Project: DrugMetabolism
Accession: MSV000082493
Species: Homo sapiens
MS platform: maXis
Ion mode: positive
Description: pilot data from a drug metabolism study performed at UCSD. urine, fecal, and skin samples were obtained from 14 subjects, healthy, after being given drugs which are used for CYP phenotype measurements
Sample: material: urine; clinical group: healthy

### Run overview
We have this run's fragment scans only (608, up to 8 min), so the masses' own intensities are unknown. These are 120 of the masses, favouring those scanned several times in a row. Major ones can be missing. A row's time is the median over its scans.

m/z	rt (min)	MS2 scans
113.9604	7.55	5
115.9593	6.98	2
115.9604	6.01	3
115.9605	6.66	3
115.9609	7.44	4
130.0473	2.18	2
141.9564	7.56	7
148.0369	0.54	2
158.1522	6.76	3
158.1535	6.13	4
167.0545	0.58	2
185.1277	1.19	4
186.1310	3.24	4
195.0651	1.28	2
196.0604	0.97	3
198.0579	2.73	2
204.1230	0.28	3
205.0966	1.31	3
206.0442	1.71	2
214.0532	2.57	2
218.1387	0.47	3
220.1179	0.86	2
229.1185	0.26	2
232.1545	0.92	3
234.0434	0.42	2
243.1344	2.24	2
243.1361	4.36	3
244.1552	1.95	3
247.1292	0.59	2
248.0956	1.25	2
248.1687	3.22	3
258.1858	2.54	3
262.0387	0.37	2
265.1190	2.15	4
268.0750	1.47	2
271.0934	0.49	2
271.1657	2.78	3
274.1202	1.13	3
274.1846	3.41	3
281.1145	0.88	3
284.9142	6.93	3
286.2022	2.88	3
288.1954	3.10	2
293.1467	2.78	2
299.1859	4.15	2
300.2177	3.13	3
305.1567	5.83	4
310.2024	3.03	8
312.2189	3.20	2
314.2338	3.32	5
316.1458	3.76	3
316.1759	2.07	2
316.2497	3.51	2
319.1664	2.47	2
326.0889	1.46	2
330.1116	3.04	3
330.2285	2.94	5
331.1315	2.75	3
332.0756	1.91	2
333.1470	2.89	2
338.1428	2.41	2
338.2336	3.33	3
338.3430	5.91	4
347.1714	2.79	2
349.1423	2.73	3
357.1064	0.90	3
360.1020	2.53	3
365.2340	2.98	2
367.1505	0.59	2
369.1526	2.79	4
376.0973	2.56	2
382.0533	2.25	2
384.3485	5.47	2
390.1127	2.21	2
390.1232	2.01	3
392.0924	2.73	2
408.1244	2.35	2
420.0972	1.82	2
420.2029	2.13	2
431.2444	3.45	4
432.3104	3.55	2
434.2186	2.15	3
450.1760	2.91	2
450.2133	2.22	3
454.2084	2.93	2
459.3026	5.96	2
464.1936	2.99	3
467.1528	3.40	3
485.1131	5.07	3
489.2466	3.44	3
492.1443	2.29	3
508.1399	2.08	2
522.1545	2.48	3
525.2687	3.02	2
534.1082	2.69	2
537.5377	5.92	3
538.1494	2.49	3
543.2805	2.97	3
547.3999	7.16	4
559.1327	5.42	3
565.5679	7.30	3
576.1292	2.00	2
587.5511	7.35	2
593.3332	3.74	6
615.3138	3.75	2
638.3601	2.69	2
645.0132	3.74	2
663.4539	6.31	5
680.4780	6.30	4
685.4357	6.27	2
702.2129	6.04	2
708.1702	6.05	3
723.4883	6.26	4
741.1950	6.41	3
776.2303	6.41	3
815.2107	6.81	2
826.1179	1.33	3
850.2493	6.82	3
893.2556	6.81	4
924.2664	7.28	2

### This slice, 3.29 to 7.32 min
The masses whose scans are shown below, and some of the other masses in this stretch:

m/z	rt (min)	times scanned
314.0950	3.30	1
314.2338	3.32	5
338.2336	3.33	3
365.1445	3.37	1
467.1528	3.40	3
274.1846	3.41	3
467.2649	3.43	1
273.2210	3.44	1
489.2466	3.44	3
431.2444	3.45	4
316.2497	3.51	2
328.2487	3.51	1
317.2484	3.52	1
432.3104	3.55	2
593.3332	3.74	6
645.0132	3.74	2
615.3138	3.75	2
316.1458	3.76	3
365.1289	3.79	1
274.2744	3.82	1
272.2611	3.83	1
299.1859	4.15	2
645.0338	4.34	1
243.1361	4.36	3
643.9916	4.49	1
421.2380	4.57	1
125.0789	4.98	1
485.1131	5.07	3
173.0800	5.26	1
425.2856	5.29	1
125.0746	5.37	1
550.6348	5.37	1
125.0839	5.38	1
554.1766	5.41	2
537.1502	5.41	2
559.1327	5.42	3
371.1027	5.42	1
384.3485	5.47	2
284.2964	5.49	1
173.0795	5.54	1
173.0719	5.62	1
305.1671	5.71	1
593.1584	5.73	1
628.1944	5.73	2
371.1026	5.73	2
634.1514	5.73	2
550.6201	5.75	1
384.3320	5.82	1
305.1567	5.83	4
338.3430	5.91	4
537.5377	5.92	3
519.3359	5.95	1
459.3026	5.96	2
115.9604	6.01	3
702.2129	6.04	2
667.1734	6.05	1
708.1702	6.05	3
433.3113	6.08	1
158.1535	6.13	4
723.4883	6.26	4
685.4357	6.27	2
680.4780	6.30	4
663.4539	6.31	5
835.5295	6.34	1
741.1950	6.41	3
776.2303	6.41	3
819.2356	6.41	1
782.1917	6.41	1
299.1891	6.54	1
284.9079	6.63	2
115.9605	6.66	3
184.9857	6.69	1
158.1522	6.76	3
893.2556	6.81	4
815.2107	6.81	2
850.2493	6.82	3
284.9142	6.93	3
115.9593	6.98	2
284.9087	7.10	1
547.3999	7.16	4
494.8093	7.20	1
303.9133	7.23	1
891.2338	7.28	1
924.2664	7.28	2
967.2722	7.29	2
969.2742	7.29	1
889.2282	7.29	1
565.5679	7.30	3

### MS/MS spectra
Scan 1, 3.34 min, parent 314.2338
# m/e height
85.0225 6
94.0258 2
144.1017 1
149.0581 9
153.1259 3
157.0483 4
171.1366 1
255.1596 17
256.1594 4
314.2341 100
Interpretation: Composition C17H32NO4+; not identified further. Estimated probability 1.00. Class: Fatty Acyls.
Annotated peaks: 144.1017 = C7H14NO2+; 149.0581 = C9H9O2+; 153.1259 = C10H17O+; 157.0483 = C7H9O4+; 171.1366 = C10H19O2+; 255.1596 = C14H23O4+ (C3H9N lost); 314.2341 = C17H32NO4+ (precursor)

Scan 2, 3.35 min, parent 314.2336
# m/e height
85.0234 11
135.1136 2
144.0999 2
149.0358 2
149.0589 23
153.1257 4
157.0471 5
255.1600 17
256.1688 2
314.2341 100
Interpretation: Composition C17H32NO4+; not identified further. Estimated probability 0.96.
Annotated peaks: 144.0999 = C7H14NO2+; 149.0589 = C9H9O2+; 153.1257 = C10H17O+; 255.1600 = C14H23O4+ (C3H9N lost); 314.2341 = C17H32NO4+ (precursor)

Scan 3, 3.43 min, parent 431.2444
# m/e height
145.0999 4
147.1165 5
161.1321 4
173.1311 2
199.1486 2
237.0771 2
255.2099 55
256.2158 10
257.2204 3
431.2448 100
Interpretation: Composition C25H35O6+; not identified further. Estimated probability 0.98.
Annotated peaks: 145.0999 = C11H13+; 147.1165 = C11H15+; 161.1321 = C12H17+; 173.1311 = C13H17+; 199.1486 = C15H19+; 255.2099 = C19H27+; 431.2448 = C25H35O6+ (precursor)

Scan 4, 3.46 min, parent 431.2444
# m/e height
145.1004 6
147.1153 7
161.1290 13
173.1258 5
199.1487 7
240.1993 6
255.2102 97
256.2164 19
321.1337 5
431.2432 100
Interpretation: Composition C25H35O6+; not identified further. Estimated probability 0.98.
Annotated peaks: 145.1004 = C11H13+; 147.1153 = C11H15+; 199.1487 = C15H19+; 255.2102 = C19H27+; 321.1337 = C17H21O6+; 431.2432 = C25H35O6+ (precursor)

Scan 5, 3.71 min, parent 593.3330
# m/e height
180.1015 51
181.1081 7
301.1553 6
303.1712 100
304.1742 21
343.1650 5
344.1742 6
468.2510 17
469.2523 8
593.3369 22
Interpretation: Ion C33H45N4O6+, likely [M+H]+ of C33H44N4O6; structure open. Estimated probability 0.97.
Annotated peaks: 180.1015 = C10H14NO2+; 344.1742 = C22H22N3O+; 593.3369 = C33H45N4O6+ (precursor)
Candidates for C33H44N4O6 [M+H]+, with the chance of each: Urobilinogen, CCC1=C(C)C(Cc2[nH]c(Cc3[nH]c(CC4NC(=O)C(C)=C4CC)c(C)c3CCC(=O)O)c(CCC(=O)O)c2C)NC1=O 47%; CCC1=C(C)C(Cc2[nH]c(Cc3[nH]c(CC4NC(=O)C(CC)=C4C)c(C)c3CCC(=O)O)c(CCC(=O)O)c2C)NC1=O 14%; other 39%

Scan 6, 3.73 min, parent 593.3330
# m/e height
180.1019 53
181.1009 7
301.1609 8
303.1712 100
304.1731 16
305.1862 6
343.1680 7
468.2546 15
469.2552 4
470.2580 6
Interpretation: Ion C33H45N4O6+, likely [M+H]+ of C33H44N4O6; structure open. Estimated probability 0.95.
Annotated peaks: 180.1019 = C10H14NO2+; 181.1009 = C14H13+; 301.1609 = C15H25O6+; 343.1680 = C24H23O2+; 468.2546 = C31H34NO3+; 470.2580 = C26H36N3O5+
Candidates for C33H44N4O6 [M+H]+, with the chance of each: Urobilinogen, CCC1=C(C)C(Cc2[nH]c(Cc3[nH]c(CC4NC(=O)C(C)=C4CC)c(C)c3CCC(=O)O)c(CCC(=O)O)c2C)NC1=O 47%; CCC1=C(C)C(Cc2[nH]c(Cc3[nH]c(CC4NC(=O)C(CC)=C4C)c(C)c3CCC(=O)O)c(CCC(=O)O)c2C)NC1=O 14%; other 39%

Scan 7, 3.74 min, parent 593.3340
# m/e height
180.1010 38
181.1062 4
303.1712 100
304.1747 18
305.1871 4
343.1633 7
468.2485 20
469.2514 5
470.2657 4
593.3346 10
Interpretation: Ion C33H45N4O6+, likely [M+H]+ of C33H44N4O6; structure open. Estimated probability 0.97.
Annotated peaks: 180.1010 = C10H14NO2+; 593.3346 = C33H45N4O6+ (precursor)
Candidates for C33H44N4O6 [M+H]+, with the chance of each: Urobilinogen, CCC1=C(C)C(Cc2[nH]c(Cc3[nH]c(CC4NC(=O)C(C)=C4CC)c(C)c3CCC(=O)O)c(CCC(=O)O)c2C)NC1=O 47%; CCC1=C(C)C(Cc2[nH]c(Cc3[nH]c(CC4NC(=O)C(CC)=C4C)c(C)c3CCC(=O)O)c(CCC(=O)O)c2C)NC1=O 14%; other 39%

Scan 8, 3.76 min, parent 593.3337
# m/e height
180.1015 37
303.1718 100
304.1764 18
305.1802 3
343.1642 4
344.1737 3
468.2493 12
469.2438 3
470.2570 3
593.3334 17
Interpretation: Ion C33H45N4O6+, likely [M+H]+ of C33H44N4O6; structure open. Estimated probability 0.98.
Annotated peaks: 180.1015 = C10H14NO2+; 593.3334 = C33H45N4O6+ (precursor)
Candidates for C33H44N4O6 [M+H]+, with the chance of each: Urobilinogen, CCC1=C(C)C(Cc2[nH]c(Cc3[nH]c(CC4NC(=O)C(C)=C4CC)c(C)c3CCC(=O)O)c(CCC(=O)O)c2C)NC1=O 47%; CCC1=C(C)C(Cc2[nH]c(Cc3[nH]c(CC4NC(=O)C(CC)=C4C)c(C)c3CCC(=O)O)c(CCC(=O)O)c2C)NC1=O 14%; other 39%

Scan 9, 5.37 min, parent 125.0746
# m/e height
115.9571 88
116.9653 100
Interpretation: Reads as inorganic or metal-containing ion. A better scan would help confirm this. Estimated probability 0.74.

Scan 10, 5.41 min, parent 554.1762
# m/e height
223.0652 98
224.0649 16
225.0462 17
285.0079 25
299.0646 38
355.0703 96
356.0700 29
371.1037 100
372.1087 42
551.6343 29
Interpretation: Reads as siloxane background ion. Estimated probability 0.95.

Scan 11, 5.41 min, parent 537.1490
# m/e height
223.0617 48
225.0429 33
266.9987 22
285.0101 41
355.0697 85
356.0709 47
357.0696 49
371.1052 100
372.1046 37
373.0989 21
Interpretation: Reads as siloxane background ion. Estimated probability 0.95.

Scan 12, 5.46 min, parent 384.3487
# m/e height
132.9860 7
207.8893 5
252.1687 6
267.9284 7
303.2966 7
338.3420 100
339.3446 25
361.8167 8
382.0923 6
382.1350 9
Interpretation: Best ion formula, uncertain: C23H46NO3+. Estimated probability 0.57.
Annotated peaks: 338.3420 = C22H44NO+ (CH2O2 lost)

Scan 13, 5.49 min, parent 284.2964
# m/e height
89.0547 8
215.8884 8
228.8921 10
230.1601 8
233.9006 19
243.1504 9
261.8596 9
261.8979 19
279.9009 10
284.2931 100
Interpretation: Best ion formula, uncertain: C18H38NO+. A better scan would help confirm this.

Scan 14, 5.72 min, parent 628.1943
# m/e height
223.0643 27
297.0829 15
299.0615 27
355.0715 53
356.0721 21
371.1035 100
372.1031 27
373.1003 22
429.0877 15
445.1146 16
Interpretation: Reads as siloxane background ion. Estimated probability 0.95.

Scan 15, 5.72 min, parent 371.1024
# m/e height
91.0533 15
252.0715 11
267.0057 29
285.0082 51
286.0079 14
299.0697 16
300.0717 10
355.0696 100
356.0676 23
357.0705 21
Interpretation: Best ion formula, uncertain: C27H15O2+. May be an in-source fragment. Some main peaks are unassigned, so the spectrum may be mixed.

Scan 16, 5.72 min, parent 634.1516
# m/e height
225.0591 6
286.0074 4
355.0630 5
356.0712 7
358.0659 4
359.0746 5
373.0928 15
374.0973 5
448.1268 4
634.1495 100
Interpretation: Best ion formula, uncertain: C27H30NaO16+. What was isolated is the M+1 isotope of that ion. Estimated probability 0.60.

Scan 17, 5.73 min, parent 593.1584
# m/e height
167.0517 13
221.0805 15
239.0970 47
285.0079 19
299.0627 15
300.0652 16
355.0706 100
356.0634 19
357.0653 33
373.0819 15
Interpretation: Reads as siloxane background ion. A better scan would help confirm this. Estimated probability 0.93.

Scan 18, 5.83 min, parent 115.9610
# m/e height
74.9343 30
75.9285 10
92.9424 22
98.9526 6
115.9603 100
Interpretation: Reads as inorganic or metal-containing ion. Estimated probability 0.80.

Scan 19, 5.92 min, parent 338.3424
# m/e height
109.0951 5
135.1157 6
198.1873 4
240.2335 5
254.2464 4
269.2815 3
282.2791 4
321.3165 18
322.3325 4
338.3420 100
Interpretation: Best ion formula, uncertain: C22H44NO+. Estimated probability 0.73.
Annotated peaks: 135.1157 = C10H15+; 240.2335 = C15H30NO+ (C7H14 lost); 254.2464 = C16H32NO+ (C6H12 lost); 269.2815 = C18H37O+ (C4H7N lost); 282.2791 = C18H36NO+ (C4H8 lost); 321.3165 = C22H41O+ (NH3 lost); 338.3420 = C22H44NO+ (precursor)

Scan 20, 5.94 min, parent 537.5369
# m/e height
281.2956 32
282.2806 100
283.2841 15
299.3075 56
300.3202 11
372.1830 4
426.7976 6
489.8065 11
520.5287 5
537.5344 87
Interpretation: [M+H]+ of C34H68N2O2; a weak lead is N-[2-(hexadecanoylamino)ethyl]hexadecanamide, CCCCCCCCCCCCCCCC(=O)NCCNC(=O)CCCCCCCCCCCCCCC or something close to it. Estimated probability 0.68.
Annotated peaks: 281.2956 = C18H37N2+; 282.2806 = C18H36NO+; 299.3075 = C18H39N2O+; 537.5344 = C34H69N2O2+ (precursor)

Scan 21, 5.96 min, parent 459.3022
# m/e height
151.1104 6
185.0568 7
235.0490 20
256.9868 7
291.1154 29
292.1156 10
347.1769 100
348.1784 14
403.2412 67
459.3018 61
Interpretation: Best ion formula, uncertain: C30H39N2O2+. A better scan would help confirm this.

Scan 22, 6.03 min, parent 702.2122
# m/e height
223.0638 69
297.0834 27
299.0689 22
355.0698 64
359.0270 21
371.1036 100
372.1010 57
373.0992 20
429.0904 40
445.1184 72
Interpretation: Reads as siloxane background ion. Estimated probability 0.95.

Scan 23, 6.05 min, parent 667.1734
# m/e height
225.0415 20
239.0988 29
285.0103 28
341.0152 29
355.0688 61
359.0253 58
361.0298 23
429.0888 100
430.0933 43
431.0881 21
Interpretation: Reads as siloxane background ion. Estimated probability 0.95.

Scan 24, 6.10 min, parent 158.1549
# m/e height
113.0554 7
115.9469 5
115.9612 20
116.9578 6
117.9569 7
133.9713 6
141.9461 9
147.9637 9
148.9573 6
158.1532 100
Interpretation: Best ion formula, uncertain: C9H20NO+. A better scan would help confirm this.

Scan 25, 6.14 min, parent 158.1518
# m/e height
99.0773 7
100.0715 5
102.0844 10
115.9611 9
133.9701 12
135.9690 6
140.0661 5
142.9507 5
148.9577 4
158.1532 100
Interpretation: Reads as inorganic or metal-containing ion. A better scan would help confirm this. Estimated probability 0.71.

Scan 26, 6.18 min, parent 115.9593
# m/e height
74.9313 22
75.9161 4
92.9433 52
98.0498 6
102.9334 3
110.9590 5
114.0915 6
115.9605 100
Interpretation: Reads as inorganic or metal-containing ion. Estimated probability 0.80.

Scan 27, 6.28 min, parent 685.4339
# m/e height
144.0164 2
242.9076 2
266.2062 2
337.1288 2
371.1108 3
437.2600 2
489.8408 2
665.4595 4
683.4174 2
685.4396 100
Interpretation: Composition C42H63NaO4P+; not identified further. Another ion of the same compound would help confirm this.

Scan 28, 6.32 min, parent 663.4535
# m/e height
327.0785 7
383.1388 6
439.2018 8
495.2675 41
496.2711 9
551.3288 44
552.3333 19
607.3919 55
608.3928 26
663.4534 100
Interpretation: Tris(2,4-di-tert-butylphenyl)phosphate, C42H63O4P, [M+H]+, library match (level 2). SMILES CC(C)(C)c1ccc(OP(=O)(Oc2ccc(C(C)(C)C)cc2C(C)(C)C)Oc2ccc(C(C)(C)C)cc2C(C)(C)C)c(C(C)(C)C)c1.
Annotated peaks: 383.1388 = C22H24O4P+; 439.2018 = C26H32O4P+; 495.2675 = C30H40O4P+; 551.3288 = C34H48O4P+; 607.3919 = C38H56O4P+ (C4H8 lost); 663.4534 = C42H64O4P+ (precursor)

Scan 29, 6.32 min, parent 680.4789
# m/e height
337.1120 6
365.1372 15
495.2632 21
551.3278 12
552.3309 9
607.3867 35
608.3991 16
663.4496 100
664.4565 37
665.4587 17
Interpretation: Appears at about the same time as scan 28, and the two masses fit one molecule, C42H63O4P, as [M+H]+ there and [M+NH4]+ here. Likely Tris(2,4-di-tert-butylphenyl)phosphate, CC(C)(C)c1ccc(OP(=O)(Oc2ccc(C(C)(C)C)cc2C(C)(C)C)Oc2ccc(C(C)(C)C)cc2C(C)(C)C)c(C(C)(C)C)c1 (C42H63O4P, [M+NH4]+). Estimated probability 0.79.
Annotated peaks: 495.2632 = C30H40O4P+; 551.3278 = C34H48O4P+; 607.3867 = C38H56O4P+ (C4H11N lost); 663.4496 = C42H64O4P+ (NH3 lost)
Candidates for C42H63O4P [M+NH4]+, with the chance of each: Tris(2,4-di-tert-butylphenyl)phosphate, CC(C)(C)c1ccc(OP(=O)(Oc2ccc(C(C)(C)C)cc2C(C)(C)C)Oc2ccc(C(C)(C)C)cc2C(C)(C)C)c(C(C)(C)C)c1 79%; other 21%

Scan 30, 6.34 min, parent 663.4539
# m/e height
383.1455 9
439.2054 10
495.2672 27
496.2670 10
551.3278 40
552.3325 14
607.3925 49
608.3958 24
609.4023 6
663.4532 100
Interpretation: [M+H]+ of Tris(2,4-di-tert-butylphenyl)phosphate (C42H63O4P); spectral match. CC(C)(C)c1ccc(OP(=O)(Oc2ccc(C(C)(C)C)cc2C(C)(C)C)Oc2ccc(C(C)(C)C)cc2C(C)(C)C)c(C(C)(C)C)c1.
Annotated peaks: 439.2054 = C26H32O4P+; 495.2672 = C30H40O4P+; 551.3278 = C34H48O4P+; 607.3925 = C38H56O4P+ (C4H8 lost); 609.4023 = C38H58O4P+ (C4H6 lost); 663.4532 = C42H64O4P+ (precursor)

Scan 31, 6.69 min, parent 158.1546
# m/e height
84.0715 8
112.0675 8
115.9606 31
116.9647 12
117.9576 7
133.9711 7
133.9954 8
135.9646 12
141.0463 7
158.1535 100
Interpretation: Reads as inorganic or metal-containing ion. Estimated probability 0.80.

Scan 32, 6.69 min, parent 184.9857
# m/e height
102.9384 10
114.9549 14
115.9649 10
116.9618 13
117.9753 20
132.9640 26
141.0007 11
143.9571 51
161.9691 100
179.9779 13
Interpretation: Reads as inorganic or metal-containing ion. Estimated probability 0.80.

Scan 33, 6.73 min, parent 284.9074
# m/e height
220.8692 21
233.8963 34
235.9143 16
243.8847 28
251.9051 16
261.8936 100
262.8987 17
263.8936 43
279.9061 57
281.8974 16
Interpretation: Reads as inorganic or metal-containing ion. Estimated probability 0.80.

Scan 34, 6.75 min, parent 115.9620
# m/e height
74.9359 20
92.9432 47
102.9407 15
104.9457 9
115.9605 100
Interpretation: Reads as inorganic or metal-containing ion. Estimated probability 0.80.

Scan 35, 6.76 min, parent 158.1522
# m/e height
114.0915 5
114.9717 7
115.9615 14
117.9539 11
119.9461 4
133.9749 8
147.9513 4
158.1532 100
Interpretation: Reads as inorganic or metal-containing ion. Estimated probability 0.80.

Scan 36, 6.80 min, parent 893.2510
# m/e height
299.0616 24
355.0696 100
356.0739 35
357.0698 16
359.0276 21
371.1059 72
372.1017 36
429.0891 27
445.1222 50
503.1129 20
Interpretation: Reads as siloxane background ion. A better scan would help confirm this. Estimated probability 0.93.

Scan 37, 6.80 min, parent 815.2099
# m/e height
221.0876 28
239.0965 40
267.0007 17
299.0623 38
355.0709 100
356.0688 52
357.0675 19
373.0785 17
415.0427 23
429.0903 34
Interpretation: Reads as siloxane background ion. Estimated probability 0.95.

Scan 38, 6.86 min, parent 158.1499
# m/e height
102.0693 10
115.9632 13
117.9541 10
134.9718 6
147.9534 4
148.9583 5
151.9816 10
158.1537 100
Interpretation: Reads as inorganic or metal-containing ion. A better scan would help confirm this. Estimated probability 0.54.

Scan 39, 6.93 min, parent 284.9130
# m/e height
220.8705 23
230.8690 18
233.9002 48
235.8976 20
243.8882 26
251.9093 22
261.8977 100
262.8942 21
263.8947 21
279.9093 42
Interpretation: Reads as inorganic or metal-containing ion. Estimated probability 0.80.

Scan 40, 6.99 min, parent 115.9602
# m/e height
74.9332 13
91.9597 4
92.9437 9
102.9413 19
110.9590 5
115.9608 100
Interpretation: Reads as inorganic or metal-containing ion. A better scan would help confirm this. Estimated probability 0.78.

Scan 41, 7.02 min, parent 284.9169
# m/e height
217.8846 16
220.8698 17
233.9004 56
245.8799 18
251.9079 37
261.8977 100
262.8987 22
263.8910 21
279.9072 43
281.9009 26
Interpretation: Reads as inorganic or metal-containing ion. A better scan would help confirm this. Estimated probability 0.69.

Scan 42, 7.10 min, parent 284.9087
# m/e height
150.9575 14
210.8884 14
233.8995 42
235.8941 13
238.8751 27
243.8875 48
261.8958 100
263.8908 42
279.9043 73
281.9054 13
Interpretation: Reads as inorganic or metal-containing ion. Estimated probability 0.80.

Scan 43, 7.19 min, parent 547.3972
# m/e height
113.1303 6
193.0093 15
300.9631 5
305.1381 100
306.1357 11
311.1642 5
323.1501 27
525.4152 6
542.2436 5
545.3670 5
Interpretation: Ion C33H55O6+, likely [M+H]+ of C33H54O6; structure open. Estimated probability 0.82.
Annotated peaks: 113.1303 = C8H17+; 305.1381 = C17H21O5+; 323.1501 = C17H23O6+
Candidates for C33H54O6 [M+H]+, with the chance of each: Tris(2-ethylhexyl)trimellitate, CCCCC(CC)COC(=O)c1ccc(C(=O)OCC(CC)CCCC)c(C(=O)OCC(CC)CCCC)c1 45%; trioctyl benzene-1,2,4-tricarboxylate, CCCCCCCCOC(=O)c1ccc(C(=O)OCCCCCCCC)c(C(=O)OCCCCCCCC)c1 18%; trioctan-2-yl benzene-1,2,4-tricarboxylate, CCCCCCC(C)OC(=O)c1ccc(C(=O)OC(C)CCCCCC)c(C(=O)OC(C)CCCCCC)c1 4%; tris(2-methylheptyl) benzene-1,2,4-tricarboxylate, CCCCCC(C)COC(=O)c1ccc(C(=O)OCC(C)CCCCC)c(C(=O)OCC(C)CCCCC)c1 3%; other 30%

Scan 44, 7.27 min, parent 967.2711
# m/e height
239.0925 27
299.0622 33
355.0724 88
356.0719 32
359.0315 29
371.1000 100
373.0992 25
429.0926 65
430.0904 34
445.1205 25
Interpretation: Reads as siloxane background ion. A better scan would help confirm this. Estimated probability 0.93.

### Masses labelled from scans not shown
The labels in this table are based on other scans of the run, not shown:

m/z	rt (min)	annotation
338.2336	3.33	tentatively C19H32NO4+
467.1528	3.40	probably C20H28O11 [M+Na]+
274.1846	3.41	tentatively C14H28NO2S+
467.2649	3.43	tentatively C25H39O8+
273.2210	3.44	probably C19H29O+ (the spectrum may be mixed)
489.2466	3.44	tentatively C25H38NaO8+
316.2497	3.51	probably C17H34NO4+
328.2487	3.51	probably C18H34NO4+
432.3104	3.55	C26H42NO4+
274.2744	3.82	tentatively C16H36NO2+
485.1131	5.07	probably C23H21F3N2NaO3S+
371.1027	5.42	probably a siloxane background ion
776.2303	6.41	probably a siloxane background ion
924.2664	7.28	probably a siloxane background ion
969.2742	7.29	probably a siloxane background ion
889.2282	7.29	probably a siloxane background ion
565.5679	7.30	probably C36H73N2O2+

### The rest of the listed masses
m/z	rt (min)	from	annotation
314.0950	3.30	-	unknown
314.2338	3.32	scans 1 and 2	C17H32NO4+
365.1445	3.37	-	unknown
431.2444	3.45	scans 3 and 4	C25H35O6+
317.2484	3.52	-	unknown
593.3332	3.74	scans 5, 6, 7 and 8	probably C33H44N4O6 [M+H]+
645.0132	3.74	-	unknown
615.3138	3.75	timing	probably [M+Na]+ of the molecule that gives 593.3332 (C33H44N4O6)
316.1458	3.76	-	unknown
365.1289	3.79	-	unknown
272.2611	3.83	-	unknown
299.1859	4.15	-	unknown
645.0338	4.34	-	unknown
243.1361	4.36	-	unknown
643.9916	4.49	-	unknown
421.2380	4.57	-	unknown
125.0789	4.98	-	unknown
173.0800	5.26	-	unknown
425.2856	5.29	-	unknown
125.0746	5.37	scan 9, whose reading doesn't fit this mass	unknown
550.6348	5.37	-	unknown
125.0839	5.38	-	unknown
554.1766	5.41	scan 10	probably a siloxane background ion
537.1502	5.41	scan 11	probably a siloxane background ion
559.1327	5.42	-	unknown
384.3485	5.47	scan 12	tentatively C23H46NO3+
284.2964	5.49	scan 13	tentatively C18H38NO+
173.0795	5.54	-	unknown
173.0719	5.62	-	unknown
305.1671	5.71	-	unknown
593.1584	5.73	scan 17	probably a siloxane background ion
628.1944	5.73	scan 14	probably a siloxane background ion
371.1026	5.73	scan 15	tentatively C27H15O2+ (the spectrum may be mixed)
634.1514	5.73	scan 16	perhaps an isotope peak of C27H30NaO16+
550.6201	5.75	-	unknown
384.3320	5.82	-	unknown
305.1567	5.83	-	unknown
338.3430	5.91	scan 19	tentatively C22H44NO+
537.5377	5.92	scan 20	tentatively N-[2-(hexadecanoylamino)ethyl]hexadecanamide or an isomer, C34H68N2O2 [M+H]+, usually a lab contaminant
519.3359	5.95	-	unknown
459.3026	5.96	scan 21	tentatively C30H39N2O2+
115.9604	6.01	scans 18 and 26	probably an inorganic or metal-containing ion
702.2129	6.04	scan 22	probably a siloxane background ion
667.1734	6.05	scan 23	probably a siloxane background ion
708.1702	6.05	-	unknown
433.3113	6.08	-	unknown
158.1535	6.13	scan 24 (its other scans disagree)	tentatively C9H20NO+
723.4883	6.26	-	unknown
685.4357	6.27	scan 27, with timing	probably [M+Na]+ of the molecule that gives 663.4539 (putatively Tris(2,4-di-tert-butylphenyl)phosphate), usually a lab contaminant
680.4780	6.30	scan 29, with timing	probably [M+NH4]+ of the molecule that gives 663.4539 (putatively Tris(2,4-di-tert-butylphenyl)phosphate), usually a lab contaminant
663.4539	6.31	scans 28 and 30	putatively Tris(2,4-di-tert-butylphenyl)phosphate, C42H63O4P [M+H]+, usually a lab contaminant
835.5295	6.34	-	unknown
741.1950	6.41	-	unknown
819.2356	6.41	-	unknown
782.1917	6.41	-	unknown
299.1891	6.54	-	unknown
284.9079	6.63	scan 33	probably an inorganic or metal-containing ion
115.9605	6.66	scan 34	probably an inorganic or metal-containing ion
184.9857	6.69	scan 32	probably an inorganic or metal-containing ion
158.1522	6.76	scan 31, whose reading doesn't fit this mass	unknown
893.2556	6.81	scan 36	probably a siloxane background ion
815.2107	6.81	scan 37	probably a siloxane background ion
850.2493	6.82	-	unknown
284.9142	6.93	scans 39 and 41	probably an inorganic or metal-containing ion
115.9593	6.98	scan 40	probably an inorganic or metal-containing ion
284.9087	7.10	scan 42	probably an inorganic or metal-containing ion
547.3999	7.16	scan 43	probably C33H54O6 [M+H]+
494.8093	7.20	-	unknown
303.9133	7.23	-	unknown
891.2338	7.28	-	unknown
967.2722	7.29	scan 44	probably a siloxane background ion

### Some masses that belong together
- At 3.74 min, 2 masses probably come from one molecule, C33H44N4O6: 593.3332 [M+H]+ and 615.3138 [M+Na]+.
- At 6.31 min, 3 masses probably come from one molecule, putatively Tris(2,4-di-tert-butylphenyl)phosphate (C42H63O4P), usually a lab contaminant: 663.4539 [M+H]+, 685.4357 [M+Na]+ and 680.4780 [M+NH4]+.